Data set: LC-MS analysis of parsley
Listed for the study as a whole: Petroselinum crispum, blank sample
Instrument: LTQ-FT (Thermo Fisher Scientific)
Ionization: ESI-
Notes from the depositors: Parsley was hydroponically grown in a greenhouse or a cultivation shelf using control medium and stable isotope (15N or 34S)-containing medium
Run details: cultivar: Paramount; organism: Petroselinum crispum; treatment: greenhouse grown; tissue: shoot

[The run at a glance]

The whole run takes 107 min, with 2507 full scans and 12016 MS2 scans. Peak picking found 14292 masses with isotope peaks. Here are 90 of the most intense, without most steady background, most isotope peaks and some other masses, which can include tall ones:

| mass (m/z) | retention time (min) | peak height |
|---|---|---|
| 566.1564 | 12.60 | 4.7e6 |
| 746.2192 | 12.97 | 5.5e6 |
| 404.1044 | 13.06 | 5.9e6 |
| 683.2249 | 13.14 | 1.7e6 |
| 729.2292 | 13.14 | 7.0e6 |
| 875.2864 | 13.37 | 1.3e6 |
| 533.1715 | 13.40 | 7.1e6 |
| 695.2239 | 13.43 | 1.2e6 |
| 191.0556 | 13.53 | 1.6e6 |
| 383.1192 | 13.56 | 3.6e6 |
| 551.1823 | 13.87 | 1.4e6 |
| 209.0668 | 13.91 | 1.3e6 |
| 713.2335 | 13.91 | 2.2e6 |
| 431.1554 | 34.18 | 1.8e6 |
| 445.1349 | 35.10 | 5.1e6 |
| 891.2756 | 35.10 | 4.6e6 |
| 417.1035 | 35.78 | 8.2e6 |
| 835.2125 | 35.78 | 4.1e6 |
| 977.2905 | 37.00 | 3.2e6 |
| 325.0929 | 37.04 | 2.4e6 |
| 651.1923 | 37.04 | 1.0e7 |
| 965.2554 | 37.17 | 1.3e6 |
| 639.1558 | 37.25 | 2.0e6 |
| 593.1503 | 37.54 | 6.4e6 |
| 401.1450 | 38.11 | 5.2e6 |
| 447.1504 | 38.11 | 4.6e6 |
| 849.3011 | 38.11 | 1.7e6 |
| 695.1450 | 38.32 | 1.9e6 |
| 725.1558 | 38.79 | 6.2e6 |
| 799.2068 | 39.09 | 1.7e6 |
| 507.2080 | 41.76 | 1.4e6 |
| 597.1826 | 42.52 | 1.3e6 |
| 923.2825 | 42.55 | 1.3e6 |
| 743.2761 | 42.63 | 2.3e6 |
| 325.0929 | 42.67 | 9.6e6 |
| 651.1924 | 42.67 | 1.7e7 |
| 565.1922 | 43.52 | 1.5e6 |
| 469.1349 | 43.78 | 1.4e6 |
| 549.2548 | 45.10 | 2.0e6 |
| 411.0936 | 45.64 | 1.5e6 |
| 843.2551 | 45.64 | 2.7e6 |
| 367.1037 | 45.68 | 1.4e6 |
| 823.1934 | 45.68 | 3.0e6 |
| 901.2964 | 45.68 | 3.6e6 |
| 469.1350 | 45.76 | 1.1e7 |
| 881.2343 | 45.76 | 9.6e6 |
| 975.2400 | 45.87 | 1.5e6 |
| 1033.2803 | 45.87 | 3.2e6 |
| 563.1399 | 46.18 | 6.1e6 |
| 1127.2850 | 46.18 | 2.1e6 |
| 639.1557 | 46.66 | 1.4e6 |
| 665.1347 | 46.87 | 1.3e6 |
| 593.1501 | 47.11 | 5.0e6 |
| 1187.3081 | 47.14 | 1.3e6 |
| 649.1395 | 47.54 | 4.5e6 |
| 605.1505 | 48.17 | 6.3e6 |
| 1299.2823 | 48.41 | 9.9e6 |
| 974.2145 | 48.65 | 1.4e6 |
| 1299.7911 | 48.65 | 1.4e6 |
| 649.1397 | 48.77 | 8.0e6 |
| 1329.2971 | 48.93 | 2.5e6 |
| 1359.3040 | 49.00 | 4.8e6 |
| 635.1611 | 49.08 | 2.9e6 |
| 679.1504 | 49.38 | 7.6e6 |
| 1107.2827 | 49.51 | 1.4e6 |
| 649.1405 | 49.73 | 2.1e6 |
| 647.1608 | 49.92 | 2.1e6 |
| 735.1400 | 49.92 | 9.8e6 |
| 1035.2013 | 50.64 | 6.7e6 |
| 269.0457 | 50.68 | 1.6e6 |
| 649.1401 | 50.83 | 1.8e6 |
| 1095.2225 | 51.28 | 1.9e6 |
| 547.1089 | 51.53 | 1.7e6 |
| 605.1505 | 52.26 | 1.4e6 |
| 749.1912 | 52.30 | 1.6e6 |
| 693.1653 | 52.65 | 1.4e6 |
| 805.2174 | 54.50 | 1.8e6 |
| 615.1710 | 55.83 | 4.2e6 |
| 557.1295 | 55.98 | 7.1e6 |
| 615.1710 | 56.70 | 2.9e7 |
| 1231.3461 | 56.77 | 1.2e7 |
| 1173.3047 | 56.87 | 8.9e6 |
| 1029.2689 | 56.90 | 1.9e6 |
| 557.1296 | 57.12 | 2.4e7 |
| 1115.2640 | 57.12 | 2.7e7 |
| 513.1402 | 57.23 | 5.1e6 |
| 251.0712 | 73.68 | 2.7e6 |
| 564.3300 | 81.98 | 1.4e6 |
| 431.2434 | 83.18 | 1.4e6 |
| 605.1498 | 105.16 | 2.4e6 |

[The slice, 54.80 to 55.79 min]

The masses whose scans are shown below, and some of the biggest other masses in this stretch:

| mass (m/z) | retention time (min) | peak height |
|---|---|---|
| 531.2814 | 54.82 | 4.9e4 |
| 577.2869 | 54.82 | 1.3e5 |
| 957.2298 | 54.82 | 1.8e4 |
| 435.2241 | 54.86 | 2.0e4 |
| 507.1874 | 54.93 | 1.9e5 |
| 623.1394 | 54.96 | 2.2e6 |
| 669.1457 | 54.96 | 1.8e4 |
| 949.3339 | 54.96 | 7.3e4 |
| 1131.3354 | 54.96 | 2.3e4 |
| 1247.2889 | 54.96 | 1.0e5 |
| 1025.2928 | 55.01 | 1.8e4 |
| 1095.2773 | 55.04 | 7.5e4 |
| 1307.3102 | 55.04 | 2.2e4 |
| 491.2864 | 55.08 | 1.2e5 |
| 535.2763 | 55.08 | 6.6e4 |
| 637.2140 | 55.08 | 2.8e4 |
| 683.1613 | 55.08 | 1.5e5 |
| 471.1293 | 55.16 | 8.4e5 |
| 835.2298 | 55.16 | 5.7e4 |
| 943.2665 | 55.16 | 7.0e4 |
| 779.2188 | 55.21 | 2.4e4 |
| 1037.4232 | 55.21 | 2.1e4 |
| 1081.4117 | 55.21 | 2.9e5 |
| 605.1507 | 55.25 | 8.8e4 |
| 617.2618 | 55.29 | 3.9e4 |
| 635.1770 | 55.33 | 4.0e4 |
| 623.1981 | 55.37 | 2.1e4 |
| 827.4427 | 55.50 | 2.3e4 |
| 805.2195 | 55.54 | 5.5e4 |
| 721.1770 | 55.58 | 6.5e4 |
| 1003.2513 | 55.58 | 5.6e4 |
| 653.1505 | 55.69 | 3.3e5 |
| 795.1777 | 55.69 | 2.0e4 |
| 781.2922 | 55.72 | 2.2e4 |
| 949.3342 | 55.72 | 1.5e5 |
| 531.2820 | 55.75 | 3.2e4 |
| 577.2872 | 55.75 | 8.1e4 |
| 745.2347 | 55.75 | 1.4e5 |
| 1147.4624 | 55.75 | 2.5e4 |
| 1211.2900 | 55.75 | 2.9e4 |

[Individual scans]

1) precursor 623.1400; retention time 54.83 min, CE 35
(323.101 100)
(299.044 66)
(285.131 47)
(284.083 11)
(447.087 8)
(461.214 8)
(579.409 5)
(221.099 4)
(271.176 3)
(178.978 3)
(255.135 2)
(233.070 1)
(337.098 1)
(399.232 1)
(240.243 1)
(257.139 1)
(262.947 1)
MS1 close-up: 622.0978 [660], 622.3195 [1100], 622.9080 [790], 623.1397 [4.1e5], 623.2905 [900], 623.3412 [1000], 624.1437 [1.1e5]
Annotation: Tentative composition C31H27O14-. A better scan would help confirm this.

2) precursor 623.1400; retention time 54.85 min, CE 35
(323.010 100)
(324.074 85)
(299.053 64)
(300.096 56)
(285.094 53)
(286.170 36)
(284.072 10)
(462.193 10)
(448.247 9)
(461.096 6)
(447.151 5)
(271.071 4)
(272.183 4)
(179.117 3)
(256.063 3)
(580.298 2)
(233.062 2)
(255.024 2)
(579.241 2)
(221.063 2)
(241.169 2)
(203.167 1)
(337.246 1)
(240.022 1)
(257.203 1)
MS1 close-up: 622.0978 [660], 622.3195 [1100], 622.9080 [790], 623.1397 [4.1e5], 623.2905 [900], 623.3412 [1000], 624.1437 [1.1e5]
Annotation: Tentative composition C31H27O14-. A better scan would help confirm this.

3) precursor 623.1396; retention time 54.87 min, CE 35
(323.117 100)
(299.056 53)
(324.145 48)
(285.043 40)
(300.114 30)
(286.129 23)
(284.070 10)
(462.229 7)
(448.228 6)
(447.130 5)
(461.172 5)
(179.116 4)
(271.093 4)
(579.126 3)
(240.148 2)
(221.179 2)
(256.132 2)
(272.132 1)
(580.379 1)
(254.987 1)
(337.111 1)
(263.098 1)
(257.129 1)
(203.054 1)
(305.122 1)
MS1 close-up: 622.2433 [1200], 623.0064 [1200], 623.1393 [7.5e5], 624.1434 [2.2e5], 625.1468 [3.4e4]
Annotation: Tentative composition C31H27O14-. A better scan would help confirm this.

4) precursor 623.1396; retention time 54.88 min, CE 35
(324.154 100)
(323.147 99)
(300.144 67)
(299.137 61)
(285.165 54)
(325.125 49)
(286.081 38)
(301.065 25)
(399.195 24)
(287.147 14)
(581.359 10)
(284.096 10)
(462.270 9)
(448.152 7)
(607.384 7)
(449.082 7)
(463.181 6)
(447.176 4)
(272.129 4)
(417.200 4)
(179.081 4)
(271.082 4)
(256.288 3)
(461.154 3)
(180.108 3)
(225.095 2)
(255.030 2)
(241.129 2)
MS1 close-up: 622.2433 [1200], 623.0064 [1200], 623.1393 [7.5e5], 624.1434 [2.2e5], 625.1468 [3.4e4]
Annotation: Tentative composition C31H27O14-. A better scan would help confirm this.

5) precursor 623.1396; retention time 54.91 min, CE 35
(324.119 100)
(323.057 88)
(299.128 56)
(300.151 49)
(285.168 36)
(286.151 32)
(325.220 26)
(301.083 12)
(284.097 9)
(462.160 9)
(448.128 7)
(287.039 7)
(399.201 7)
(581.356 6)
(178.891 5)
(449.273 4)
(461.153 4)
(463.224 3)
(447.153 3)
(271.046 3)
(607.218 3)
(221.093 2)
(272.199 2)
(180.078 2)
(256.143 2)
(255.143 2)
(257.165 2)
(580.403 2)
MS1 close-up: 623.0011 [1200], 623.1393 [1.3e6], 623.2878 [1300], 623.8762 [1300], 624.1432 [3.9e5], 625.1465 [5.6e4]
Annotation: Tentative composition C31H27O14-. A better scan would help confirm this.

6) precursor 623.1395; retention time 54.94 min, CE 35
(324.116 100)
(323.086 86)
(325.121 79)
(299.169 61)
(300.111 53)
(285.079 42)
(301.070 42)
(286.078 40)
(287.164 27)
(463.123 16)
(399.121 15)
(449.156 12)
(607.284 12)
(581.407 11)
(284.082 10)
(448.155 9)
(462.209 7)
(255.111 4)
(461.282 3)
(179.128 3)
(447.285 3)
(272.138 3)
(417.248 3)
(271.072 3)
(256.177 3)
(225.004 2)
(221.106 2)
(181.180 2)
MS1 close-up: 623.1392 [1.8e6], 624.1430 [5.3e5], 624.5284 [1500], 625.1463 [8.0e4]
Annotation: Tentative composition C31H27O14-. A better scan would help confirm this.

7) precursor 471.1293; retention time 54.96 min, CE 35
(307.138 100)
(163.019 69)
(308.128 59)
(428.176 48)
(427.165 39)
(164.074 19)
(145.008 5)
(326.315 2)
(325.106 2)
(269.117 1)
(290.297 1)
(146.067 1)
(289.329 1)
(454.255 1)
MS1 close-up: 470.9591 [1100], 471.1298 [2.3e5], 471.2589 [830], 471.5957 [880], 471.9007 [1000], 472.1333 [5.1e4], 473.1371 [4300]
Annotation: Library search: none. Formula candidates: C23H21F2N4O3S-, score 0.26.

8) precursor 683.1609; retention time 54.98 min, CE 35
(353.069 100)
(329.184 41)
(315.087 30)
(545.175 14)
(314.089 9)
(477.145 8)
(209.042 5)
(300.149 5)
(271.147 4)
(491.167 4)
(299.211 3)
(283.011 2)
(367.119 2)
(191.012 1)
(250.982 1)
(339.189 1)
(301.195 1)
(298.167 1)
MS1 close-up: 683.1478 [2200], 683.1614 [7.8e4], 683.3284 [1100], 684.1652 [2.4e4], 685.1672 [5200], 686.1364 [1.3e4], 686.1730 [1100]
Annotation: Tentative composition C33H31O16-. A better scan would help confirm this.

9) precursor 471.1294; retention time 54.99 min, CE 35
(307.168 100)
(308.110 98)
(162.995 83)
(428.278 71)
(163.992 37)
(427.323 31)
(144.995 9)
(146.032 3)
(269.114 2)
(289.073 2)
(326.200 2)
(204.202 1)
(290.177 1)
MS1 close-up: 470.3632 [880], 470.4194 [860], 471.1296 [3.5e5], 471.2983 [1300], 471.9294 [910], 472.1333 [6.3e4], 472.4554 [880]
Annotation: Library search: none. Formula candidates: C16H29N2O10P2-, score 0.29.

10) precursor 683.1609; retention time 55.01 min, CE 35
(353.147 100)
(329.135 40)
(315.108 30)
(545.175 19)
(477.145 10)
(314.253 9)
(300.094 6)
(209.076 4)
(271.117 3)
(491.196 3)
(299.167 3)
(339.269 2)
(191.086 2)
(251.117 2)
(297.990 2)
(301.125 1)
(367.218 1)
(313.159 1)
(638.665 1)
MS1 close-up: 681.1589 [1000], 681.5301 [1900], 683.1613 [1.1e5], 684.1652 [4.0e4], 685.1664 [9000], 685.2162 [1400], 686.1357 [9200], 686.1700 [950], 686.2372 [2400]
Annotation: Tentative composition C33H31O16-. A better scan would help confirm this.

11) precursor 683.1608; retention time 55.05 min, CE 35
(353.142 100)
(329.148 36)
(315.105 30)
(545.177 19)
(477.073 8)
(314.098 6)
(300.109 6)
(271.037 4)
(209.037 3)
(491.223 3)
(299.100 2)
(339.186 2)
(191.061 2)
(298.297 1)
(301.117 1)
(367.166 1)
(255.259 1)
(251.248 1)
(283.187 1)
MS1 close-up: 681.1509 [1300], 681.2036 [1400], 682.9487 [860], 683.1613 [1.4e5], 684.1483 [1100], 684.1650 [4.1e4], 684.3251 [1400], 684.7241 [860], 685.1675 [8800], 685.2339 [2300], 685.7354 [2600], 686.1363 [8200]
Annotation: Tentative composition C33H31O16-. A better scan would help confirm this.

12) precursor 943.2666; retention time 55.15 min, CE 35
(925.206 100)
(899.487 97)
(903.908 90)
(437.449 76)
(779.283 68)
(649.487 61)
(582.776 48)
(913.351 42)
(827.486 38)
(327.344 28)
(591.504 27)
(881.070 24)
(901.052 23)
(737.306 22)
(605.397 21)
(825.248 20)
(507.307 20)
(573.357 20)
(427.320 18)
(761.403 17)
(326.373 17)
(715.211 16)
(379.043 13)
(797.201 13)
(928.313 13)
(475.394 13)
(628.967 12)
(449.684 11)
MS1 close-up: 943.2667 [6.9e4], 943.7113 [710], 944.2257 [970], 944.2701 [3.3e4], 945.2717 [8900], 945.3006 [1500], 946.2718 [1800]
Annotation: Tentative composition C48H47O20-. A better scan would help confirm this. Much of the strong signal is not assigned to this ion.

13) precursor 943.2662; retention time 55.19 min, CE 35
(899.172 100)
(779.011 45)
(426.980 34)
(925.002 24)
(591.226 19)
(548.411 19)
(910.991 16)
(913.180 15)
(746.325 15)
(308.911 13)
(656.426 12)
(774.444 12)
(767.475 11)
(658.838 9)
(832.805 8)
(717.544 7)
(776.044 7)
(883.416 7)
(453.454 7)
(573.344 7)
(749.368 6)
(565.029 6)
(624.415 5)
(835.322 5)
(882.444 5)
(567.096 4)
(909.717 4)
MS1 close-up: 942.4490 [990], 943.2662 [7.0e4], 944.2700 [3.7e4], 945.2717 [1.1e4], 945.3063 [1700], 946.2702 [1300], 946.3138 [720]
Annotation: Tentative composition C48H47O20-. Much of the strong signal is not assigned to this ion.

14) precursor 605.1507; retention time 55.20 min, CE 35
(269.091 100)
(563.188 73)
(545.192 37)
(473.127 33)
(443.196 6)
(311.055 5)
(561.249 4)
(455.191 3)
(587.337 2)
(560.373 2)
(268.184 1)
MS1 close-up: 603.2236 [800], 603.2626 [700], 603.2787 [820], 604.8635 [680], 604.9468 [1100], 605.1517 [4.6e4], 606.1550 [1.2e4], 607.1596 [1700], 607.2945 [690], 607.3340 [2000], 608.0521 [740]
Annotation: Tentative composition C28H29O15-. A better scan would help confirm this. Much of the strong signal is not assigned to this ion.

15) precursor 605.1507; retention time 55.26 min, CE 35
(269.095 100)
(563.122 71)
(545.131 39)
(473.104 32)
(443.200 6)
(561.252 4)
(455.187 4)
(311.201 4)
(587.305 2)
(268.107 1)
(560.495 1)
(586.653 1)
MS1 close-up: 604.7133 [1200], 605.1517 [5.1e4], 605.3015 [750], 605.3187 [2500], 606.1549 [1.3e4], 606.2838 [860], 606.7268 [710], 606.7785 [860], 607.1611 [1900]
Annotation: Tentative composition C28H29O15-. A better scan would help confirm this.

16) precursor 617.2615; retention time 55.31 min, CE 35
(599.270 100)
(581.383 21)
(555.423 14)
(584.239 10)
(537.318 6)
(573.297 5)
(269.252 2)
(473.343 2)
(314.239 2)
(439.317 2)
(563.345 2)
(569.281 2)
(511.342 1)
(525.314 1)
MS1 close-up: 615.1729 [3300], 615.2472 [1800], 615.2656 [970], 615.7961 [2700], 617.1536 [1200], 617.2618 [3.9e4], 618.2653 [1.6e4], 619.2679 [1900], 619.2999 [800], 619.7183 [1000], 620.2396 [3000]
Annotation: Tentative composition C33H37N4O8-. Much of the strong signal is not assigned to this ion.

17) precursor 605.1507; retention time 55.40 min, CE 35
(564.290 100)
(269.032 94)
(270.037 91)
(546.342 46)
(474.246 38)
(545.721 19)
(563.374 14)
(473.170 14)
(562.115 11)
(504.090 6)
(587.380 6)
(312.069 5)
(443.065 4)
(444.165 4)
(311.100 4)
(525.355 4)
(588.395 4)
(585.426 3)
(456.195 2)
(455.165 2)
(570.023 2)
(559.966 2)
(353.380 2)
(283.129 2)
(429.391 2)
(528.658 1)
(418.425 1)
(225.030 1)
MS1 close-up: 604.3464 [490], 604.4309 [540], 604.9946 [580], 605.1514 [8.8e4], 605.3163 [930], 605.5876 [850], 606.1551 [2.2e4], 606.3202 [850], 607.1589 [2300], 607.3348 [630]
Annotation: Tentative composition C28H29O15-. Much of the strong signal is not assigned to this ion.

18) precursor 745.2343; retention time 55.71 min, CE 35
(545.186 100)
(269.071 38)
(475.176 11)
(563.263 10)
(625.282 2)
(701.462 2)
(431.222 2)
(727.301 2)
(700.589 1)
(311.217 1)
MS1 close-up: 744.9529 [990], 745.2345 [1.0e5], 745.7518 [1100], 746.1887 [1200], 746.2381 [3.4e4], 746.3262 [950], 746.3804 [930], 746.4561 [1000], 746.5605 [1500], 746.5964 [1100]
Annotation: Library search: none. Formula candidates: C28H47N2O17P2-, score 0.18.

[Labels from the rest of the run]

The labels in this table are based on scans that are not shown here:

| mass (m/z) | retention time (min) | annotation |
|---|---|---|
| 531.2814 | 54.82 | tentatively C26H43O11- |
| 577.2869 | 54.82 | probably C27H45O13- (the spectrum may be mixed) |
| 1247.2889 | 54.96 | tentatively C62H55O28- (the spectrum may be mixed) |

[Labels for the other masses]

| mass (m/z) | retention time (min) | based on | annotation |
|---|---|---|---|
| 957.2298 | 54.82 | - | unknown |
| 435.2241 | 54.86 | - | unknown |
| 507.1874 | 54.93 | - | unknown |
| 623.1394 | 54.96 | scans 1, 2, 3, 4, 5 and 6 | tentatively C31H27O14- |
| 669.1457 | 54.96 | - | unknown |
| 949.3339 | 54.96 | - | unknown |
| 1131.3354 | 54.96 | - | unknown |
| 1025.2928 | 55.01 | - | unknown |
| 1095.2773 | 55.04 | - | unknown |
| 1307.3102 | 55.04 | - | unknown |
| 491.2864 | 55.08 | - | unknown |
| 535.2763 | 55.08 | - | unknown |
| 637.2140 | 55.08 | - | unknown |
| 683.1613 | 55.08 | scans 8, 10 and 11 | tentatively C33H31O16- |
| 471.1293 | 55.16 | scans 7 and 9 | unknown |
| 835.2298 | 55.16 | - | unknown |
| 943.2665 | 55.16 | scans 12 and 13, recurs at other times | tentatively C48H47O20- (the spectrum may be mixed) (perhaps background, or a peak's tail) |
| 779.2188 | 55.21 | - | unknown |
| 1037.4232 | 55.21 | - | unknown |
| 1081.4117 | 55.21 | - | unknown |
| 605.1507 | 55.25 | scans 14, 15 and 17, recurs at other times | tentatively C28H29O15- (the spectrum may be mixed) (perhaps background, or a peak's tail) |
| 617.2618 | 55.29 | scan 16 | tentatively C33H37N4O8- (the spectrum may be mixed) |
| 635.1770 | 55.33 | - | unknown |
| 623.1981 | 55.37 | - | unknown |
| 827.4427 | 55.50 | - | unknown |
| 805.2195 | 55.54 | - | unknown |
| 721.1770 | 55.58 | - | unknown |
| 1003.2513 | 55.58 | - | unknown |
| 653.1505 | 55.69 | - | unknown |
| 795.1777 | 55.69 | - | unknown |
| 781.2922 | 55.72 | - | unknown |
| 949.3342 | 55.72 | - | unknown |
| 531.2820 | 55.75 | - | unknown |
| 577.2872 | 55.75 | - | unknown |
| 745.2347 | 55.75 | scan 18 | unknown |
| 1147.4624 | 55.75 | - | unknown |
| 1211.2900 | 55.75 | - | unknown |